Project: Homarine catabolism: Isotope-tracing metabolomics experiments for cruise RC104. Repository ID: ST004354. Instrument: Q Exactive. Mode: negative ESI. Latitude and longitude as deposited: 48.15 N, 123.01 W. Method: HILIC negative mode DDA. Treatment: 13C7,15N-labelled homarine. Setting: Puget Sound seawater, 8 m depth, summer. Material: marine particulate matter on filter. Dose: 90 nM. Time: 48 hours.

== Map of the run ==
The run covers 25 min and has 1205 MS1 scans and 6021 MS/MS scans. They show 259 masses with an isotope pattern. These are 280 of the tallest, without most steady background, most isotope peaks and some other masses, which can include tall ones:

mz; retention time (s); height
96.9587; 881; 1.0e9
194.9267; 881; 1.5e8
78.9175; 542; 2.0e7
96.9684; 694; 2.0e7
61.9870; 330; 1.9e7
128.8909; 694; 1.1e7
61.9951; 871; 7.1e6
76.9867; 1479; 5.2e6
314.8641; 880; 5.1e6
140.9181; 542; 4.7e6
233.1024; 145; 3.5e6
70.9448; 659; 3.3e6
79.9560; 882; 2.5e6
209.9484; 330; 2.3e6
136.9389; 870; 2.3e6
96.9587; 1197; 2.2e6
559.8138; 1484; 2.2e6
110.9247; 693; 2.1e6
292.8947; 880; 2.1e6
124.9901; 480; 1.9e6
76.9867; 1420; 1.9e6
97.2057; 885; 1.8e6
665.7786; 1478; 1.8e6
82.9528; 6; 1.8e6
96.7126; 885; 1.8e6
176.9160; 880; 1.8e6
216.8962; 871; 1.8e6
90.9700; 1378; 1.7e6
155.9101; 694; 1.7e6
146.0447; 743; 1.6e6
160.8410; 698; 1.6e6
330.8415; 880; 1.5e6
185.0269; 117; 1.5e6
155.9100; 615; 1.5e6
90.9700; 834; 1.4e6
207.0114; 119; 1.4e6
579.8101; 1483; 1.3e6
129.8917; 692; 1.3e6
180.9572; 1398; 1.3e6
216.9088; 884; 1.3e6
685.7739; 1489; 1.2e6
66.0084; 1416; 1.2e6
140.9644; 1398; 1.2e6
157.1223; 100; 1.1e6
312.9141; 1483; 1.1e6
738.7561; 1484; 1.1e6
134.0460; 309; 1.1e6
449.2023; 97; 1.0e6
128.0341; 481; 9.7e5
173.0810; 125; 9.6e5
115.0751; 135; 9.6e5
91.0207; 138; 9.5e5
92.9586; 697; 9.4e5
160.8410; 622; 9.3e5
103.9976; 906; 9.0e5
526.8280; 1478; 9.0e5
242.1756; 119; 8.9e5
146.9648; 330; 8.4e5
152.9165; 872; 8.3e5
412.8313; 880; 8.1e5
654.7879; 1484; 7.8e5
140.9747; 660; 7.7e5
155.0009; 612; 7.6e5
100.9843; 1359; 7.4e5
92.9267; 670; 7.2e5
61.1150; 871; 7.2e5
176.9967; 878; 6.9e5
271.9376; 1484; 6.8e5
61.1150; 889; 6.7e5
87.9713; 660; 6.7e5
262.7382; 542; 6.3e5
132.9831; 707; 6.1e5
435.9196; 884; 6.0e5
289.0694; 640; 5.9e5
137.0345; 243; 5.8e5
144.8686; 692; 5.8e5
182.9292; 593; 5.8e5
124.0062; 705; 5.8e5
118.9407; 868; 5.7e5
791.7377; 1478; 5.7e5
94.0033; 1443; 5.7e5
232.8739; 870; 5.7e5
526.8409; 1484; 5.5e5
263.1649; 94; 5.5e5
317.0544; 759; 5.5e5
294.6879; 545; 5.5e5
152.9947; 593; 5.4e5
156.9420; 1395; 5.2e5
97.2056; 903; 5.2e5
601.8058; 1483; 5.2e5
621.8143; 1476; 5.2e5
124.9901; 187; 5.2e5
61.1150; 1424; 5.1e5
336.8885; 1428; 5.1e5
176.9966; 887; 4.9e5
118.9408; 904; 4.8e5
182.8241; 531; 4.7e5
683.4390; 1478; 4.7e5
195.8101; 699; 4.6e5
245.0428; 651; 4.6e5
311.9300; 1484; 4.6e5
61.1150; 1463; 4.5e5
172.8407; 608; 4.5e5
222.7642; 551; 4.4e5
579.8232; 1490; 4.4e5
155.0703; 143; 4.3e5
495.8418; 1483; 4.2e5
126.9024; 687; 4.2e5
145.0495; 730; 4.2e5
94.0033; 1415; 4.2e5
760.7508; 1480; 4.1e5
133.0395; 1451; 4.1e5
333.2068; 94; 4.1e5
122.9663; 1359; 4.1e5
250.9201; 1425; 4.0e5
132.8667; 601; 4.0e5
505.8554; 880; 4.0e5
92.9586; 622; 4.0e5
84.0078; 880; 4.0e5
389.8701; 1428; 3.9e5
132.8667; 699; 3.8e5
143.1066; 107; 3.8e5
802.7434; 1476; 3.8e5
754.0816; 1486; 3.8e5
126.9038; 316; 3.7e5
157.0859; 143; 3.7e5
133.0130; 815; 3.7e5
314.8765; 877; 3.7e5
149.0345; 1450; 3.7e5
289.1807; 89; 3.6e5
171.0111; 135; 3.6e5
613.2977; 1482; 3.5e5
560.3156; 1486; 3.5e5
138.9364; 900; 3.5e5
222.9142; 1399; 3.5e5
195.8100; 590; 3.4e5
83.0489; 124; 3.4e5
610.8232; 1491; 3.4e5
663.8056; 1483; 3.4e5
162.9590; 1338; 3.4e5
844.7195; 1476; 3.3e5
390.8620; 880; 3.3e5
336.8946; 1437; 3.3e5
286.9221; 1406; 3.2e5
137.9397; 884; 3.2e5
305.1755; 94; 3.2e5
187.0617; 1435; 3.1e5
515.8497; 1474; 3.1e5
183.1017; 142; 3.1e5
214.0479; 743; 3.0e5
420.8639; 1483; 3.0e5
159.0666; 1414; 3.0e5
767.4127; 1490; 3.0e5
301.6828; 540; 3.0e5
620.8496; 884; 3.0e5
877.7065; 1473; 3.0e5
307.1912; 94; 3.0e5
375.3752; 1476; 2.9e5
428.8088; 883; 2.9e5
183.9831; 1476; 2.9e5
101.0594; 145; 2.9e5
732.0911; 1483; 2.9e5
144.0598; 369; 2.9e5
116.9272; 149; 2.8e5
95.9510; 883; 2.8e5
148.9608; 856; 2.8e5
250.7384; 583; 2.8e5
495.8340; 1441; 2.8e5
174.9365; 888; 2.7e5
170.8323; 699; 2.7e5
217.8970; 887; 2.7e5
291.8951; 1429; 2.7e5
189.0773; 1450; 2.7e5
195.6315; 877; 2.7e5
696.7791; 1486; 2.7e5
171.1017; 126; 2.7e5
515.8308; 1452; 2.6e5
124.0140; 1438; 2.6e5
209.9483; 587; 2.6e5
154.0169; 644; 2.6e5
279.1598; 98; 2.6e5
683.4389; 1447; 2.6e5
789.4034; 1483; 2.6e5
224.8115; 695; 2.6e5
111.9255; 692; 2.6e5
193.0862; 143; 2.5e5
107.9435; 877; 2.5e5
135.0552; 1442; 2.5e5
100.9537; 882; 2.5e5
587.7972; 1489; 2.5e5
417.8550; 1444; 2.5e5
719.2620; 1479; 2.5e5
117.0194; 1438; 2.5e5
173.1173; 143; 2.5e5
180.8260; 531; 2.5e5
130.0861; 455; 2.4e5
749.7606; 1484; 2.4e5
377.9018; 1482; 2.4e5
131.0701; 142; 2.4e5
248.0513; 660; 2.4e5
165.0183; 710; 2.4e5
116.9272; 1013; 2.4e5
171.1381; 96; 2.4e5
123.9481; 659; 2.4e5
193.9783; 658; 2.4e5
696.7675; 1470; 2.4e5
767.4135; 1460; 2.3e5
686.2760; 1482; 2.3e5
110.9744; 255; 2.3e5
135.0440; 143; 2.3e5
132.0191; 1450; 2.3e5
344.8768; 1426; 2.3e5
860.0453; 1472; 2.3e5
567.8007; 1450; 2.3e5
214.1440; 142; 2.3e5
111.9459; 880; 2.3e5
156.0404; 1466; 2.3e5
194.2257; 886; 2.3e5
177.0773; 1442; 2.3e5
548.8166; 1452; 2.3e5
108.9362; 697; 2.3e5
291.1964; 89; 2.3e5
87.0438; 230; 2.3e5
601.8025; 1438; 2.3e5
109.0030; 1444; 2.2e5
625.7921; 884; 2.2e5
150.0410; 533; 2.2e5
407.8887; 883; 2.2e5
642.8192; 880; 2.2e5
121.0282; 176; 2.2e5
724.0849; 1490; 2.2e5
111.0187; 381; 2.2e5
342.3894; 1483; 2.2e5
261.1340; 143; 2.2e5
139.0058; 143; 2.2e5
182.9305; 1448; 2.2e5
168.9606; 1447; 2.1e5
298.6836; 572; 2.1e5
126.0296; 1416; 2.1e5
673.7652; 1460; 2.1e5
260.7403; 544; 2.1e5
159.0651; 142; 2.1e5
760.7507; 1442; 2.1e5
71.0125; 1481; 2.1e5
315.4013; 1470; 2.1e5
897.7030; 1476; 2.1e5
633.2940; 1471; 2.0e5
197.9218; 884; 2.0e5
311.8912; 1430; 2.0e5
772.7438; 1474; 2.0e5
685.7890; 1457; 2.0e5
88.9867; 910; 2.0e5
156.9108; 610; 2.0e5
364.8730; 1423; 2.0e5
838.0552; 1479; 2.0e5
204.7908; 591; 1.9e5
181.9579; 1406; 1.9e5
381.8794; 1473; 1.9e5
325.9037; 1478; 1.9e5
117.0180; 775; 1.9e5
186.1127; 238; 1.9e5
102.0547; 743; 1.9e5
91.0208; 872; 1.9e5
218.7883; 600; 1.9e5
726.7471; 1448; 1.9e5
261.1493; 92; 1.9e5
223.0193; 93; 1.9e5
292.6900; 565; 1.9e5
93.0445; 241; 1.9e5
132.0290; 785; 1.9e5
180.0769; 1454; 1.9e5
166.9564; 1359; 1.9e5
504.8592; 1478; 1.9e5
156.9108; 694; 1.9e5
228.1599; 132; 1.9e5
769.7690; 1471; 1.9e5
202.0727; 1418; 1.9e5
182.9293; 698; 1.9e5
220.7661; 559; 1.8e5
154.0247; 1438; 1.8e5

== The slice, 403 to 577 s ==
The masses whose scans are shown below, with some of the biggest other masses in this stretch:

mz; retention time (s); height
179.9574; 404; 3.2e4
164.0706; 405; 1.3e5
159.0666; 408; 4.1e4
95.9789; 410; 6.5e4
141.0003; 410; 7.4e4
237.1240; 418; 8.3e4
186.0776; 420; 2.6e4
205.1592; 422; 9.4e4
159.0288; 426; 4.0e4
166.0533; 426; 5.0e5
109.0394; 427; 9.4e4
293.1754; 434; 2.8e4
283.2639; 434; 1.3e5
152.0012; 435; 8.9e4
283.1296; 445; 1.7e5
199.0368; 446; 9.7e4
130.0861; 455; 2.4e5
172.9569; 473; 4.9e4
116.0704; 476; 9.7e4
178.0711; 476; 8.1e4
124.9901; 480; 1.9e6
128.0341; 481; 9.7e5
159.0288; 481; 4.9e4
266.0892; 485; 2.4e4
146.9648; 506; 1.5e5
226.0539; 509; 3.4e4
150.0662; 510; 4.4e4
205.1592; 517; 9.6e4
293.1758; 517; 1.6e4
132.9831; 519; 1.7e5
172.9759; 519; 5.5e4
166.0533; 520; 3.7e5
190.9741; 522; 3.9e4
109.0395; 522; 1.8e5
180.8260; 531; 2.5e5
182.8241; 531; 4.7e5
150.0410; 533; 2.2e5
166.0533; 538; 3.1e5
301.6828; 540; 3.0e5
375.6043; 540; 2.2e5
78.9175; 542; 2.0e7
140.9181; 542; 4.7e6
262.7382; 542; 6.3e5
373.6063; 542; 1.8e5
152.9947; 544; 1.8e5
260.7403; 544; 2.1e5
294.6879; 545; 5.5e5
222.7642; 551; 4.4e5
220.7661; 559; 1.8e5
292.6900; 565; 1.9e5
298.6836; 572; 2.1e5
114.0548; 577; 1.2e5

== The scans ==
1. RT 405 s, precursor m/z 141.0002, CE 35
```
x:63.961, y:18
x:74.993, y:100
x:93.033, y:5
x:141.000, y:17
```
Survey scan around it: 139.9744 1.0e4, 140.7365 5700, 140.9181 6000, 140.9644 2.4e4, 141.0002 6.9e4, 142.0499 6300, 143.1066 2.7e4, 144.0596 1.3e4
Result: Reads as inorganic or metal-containing ion. This scan alone may not settle the call.

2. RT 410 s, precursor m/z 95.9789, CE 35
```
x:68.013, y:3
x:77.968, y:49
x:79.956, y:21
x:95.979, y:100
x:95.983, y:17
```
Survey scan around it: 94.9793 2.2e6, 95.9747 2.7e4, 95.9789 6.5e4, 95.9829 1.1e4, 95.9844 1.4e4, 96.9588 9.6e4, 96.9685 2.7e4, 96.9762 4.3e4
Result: Reads as inorganic or metal-containing ion. The spectrum may be mixed.

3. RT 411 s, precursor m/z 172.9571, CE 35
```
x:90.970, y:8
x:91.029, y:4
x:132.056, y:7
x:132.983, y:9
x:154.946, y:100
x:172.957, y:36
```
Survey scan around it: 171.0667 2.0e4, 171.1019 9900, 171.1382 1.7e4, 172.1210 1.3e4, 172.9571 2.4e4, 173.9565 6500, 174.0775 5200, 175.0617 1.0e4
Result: Candidate ion formulas, none certain: C7H3Cl2O- 0.12. Mass differences fit H2O to 154.946.

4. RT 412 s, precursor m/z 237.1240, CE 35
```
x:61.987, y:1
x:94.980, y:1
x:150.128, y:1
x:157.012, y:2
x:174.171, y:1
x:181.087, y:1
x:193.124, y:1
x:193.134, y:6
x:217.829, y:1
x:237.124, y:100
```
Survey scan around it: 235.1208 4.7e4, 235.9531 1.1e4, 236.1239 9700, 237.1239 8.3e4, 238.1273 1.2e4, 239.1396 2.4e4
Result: Tentative composition C12H17N2O3-. This scan alone may not settle the call.

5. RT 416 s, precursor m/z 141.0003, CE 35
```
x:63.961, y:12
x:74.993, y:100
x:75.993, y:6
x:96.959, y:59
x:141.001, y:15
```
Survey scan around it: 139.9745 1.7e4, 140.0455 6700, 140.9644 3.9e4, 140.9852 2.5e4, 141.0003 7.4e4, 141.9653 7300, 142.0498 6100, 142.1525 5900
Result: Reads as inorganic or metal-containing ion. This scan alone may not settle the call.

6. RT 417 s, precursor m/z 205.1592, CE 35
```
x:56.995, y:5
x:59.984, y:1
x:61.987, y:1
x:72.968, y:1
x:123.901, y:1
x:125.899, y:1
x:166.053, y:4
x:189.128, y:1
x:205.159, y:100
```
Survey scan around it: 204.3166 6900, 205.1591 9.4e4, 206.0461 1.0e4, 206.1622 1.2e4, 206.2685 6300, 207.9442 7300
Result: Tentative composition C14H21O-. This scan alone may not settle the call.

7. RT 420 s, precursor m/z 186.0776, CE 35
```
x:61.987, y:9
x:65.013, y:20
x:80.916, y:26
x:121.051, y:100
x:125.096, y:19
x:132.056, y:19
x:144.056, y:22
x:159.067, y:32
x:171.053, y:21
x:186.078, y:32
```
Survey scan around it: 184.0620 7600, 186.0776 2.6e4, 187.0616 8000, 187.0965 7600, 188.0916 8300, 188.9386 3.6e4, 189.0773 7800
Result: Ion formula C9H8N5-; adduct and structure open. This scan alone may not settle the call.

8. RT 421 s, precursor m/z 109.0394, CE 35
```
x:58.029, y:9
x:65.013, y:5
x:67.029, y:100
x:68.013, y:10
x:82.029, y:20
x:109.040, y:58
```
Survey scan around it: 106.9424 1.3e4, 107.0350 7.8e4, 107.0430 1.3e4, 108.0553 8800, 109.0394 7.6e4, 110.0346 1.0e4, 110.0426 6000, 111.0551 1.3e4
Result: Mass differences fit HCN to 82.029, C2H2O to 67.029.

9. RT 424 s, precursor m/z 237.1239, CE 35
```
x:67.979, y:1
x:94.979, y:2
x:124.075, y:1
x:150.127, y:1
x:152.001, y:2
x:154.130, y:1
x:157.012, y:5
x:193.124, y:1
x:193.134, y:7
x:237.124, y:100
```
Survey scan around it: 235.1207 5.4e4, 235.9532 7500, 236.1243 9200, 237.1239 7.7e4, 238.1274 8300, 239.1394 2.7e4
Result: Tentative composition C12H17N2O3-. This scan alone may not settle the call.

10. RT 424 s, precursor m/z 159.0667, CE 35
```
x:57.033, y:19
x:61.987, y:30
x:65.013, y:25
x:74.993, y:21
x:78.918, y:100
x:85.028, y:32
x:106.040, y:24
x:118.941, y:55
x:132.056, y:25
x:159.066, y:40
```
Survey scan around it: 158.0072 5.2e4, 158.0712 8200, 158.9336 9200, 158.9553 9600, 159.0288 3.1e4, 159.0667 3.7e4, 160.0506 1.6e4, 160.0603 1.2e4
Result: Tentative composition C7H11O4-. This scan alone may not settle the call. Some main peaks are unassigned, so the spectrum may be mixed. The spectrum may be mixed.

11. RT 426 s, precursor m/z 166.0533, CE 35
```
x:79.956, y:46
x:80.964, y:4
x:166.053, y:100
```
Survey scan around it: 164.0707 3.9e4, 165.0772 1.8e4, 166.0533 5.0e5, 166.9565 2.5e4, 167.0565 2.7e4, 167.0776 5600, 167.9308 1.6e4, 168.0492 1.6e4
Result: Reads as inorganic or metal-containing ion. This scan alone may not settle the call.

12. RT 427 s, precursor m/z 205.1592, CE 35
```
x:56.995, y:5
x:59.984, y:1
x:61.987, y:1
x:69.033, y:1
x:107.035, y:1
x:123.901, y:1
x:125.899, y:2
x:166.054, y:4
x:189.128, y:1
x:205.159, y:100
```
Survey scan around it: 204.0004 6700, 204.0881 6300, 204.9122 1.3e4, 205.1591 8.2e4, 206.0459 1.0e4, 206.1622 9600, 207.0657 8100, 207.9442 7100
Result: Tentative composition C14H21O-. This scan alone may not settle the call.

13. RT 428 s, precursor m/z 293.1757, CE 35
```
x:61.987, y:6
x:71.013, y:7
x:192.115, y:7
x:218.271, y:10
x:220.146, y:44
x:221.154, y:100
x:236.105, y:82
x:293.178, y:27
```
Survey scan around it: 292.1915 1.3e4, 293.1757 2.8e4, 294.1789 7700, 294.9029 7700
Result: Ion formula C17H25O4-; adduct and structure open. Class: Prenol lipids. This scan alone may not settle the call.
Peaks: m/z 220.146 C14H20O2-•; m/z 236.105 C13H16O4-•; m/z 293.178 C17H25O4- precursor

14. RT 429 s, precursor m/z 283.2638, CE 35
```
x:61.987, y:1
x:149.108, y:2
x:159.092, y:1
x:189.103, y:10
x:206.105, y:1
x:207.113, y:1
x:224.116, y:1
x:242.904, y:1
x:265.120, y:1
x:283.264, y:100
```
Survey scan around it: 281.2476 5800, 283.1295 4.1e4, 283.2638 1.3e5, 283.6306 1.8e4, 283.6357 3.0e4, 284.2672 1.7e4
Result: Ion formula C18H35O2-; adduct and structure open.

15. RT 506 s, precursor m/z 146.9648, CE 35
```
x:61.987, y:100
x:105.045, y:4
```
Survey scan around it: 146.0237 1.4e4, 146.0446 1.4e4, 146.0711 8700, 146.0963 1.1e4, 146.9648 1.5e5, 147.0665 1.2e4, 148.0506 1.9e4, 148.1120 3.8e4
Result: Reads as inorganic or metal-containing ion. This scan alone may not settle the call.

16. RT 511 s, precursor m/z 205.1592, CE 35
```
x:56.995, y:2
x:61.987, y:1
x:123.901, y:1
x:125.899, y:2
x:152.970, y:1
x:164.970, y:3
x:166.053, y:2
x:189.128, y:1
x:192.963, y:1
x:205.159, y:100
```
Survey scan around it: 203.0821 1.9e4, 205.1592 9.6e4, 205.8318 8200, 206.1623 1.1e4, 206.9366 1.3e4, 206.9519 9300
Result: Tentative composition C14H21O-. This scan alone may not settle the call.

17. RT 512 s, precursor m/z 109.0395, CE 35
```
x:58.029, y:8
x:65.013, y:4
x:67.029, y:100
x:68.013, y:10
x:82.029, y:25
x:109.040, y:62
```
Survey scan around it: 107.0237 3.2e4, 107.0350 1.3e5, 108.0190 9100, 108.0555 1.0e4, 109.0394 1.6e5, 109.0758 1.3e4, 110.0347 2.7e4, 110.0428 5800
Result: Mass differences fit HCN to 82.029, C2H2O to 67.029.

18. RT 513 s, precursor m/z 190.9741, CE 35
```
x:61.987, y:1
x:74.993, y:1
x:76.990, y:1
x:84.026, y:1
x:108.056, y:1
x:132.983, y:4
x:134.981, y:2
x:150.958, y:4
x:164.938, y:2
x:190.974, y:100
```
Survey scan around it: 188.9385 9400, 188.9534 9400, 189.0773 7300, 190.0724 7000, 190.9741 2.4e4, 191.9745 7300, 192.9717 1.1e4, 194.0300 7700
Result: Reads as inorganic or metal-containing ion.

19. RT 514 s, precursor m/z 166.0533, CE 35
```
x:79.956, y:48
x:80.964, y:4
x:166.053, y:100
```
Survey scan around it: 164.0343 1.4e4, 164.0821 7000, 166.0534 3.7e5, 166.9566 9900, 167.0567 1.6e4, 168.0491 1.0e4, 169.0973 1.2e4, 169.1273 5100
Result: Reads as inorganic or metal-containing ion. This scan alone may not settle the call.

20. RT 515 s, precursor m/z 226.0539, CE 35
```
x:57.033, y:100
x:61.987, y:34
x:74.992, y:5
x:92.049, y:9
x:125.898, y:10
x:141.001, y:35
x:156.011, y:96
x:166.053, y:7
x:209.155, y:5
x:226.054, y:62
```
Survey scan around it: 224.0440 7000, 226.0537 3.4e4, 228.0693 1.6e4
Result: Tentative composition C10H12NO3S-. This spectrum alone may not be enough to confirm it.

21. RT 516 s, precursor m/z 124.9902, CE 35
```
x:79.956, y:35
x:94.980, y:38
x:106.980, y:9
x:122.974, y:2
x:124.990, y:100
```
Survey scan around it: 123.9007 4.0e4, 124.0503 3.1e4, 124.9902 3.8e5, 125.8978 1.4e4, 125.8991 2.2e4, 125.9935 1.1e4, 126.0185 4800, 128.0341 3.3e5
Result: Reads as inorganic or metal-containing ion.

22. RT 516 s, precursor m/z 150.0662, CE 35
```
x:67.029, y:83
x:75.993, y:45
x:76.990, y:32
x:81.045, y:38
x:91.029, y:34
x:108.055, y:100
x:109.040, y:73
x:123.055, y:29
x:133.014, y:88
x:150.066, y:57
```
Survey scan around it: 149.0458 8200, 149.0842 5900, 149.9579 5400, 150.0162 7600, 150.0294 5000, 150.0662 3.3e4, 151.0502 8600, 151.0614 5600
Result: Mass differences fit HCN to 123.055, C2H2O to 108.055.

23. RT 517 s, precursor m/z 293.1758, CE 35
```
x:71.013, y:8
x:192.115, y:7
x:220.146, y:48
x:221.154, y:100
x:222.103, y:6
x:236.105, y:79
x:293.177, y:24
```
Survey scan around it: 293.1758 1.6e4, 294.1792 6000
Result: Ion formula C17H25O4-; adduct and structure open. This scan alone may not settle the call.

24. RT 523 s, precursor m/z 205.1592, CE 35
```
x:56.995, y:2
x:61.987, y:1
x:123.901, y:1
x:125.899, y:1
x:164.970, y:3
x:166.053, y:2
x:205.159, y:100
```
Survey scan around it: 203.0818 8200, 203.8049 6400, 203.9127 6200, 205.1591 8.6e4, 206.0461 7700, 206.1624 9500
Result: Tentative composition C14H21O-. This scan alone may not settle the call.

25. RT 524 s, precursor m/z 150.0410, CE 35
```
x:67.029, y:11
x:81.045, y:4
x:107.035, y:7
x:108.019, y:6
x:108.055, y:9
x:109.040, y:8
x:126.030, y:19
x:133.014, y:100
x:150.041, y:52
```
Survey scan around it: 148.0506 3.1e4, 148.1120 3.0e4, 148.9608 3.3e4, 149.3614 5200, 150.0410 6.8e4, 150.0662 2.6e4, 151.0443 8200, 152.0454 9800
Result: Mass differences fit NH3 to 133.014. Low-mass fragments fit 107.035 C3H7O4-.

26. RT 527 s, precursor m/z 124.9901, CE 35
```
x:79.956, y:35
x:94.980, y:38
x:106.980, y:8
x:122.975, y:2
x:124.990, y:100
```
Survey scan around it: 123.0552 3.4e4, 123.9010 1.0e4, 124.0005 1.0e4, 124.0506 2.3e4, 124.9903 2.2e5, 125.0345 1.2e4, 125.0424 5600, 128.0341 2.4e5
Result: Reads as inorganic or metal-containing ion.

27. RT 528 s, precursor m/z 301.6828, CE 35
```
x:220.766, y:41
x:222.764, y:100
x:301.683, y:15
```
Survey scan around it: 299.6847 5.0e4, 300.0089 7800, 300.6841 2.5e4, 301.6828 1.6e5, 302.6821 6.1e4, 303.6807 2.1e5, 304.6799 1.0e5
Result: Reads as inorganic or metal-containing ion.

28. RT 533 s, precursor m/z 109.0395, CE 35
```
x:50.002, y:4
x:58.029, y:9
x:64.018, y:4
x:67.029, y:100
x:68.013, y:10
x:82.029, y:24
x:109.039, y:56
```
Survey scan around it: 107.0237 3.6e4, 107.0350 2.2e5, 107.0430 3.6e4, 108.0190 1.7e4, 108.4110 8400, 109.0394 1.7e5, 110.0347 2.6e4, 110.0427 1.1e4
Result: Mass differences fit HCN to 82.029, C2H2O to 67.029.

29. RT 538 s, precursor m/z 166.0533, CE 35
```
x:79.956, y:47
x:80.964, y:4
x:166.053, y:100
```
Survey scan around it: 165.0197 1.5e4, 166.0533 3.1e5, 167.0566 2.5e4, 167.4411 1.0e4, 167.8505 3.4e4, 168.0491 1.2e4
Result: Reads as inorganic or metal-containing ion.

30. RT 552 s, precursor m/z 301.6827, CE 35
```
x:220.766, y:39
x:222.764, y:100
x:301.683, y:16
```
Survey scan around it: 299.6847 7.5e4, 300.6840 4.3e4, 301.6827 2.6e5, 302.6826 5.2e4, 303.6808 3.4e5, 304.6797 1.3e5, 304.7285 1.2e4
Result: Reads as inorganic or metal-containing ion.

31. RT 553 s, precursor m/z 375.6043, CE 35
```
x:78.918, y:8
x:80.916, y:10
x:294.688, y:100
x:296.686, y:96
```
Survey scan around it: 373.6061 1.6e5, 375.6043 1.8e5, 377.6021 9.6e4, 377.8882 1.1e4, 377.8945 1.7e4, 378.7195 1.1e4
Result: Reads as inorganic or metal-containing ion.

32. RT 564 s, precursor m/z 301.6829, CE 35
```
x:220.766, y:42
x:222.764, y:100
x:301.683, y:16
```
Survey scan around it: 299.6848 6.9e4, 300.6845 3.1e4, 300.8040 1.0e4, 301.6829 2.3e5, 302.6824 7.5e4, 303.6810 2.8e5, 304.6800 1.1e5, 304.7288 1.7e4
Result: Reads as inorganic or metal-containing ion.

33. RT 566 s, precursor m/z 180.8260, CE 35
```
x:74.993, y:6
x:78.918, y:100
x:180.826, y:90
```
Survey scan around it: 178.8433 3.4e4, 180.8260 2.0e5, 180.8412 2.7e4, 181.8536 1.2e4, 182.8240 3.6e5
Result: Reads as inorganic or metal-containing ion.

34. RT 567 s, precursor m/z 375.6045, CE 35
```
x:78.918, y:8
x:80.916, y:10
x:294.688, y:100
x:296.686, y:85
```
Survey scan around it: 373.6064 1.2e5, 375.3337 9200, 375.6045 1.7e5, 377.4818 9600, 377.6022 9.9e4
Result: Reads as inorganic or metal-containing ion.

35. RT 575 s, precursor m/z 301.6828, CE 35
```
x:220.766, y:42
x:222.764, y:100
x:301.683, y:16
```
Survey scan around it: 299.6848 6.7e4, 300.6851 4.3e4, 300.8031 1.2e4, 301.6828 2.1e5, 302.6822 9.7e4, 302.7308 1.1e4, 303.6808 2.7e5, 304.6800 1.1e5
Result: Reads as inorganic or metal-containing ion.

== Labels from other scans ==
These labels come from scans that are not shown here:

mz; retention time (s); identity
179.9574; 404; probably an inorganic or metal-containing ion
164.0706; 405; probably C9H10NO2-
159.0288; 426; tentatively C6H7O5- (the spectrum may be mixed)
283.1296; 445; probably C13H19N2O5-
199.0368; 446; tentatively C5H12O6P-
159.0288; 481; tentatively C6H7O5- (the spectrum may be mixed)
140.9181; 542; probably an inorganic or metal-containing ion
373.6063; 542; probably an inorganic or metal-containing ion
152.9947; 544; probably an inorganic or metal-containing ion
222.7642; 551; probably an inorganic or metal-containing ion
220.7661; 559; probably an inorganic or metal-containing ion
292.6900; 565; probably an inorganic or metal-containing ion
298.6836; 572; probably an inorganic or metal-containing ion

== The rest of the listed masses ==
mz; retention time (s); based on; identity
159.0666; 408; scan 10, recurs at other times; tentatively C7H11O4- (the spectrum may be mixed) (perhaps background, or a peak's tail)
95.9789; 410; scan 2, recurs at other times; probably an inorganic or metal-containing ion (perhaps background, or a peak's tail)
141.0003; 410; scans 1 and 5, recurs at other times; probably an inorganic or metal-containing ion (perhaps background, or a peak's tail)
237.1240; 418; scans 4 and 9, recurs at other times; tentatively C12H17N2O3- (perhaps background, or a peak's tail)
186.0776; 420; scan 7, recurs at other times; probably C9H8N5- (perhaps background, or a peak's tail)
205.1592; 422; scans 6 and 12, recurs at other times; tentatively C14H21O- (perhaps background, or a peak's tail)
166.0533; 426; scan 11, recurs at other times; probably an inorganic or metal-containing ion (perhaps background, or a peak's tail)
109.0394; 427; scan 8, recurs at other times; no label (perhaps background, or a peak's tail)
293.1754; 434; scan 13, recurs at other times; probably C17H25O4- (perhaps background, or a peak's tail)
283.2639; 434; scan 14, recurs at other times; probably C18H35O2- (perhaps background, or a peak's tail)
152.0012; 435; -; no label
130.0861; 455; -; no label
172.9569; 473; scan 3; no label
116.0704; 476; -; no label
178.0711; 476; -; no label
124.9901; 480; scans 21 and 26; probably an inorganic or metal-containing ion
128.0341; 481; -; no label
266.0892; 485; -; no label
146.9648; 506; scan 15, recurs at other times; probably an inorganic or metal-containing ion (perhaps background, or a peak's tail)
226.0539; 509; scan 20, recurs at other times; tentatively C10H12NO3S- (perhaps background, or a peak's tail)
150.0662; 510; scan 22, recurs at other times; no label (perhaps background, or a peak's tail)
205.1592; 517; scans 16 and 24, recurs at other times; tentatively C14H21O- (perhaps background, or a peak's tail)
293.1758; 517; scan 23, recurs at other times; probably C17H25O4- (perhaps background, or a peak's tail)
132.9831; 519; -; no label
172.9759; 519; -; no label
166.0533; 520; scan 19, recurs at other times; probably an inorganic or metal-containing ion (perhaps background, or a peak's tail)
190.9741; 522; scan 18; probably an inorganic or metal-containing ion
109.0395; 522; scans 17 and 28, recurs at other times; no label (perhaps background, or a peak's tail)
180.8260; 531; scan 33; probably an inorganic or metal-containing ion
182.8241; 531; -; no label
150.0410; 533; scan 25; no label
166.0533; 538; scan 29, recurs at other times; probably an inorganic or metal-containing ion (perhaps background, or a peak's tail)
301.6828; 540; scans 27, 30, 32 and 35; probably an inorganic or metal-containing ion
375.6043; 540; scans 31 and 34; probably an inorganic or metal-containing ion
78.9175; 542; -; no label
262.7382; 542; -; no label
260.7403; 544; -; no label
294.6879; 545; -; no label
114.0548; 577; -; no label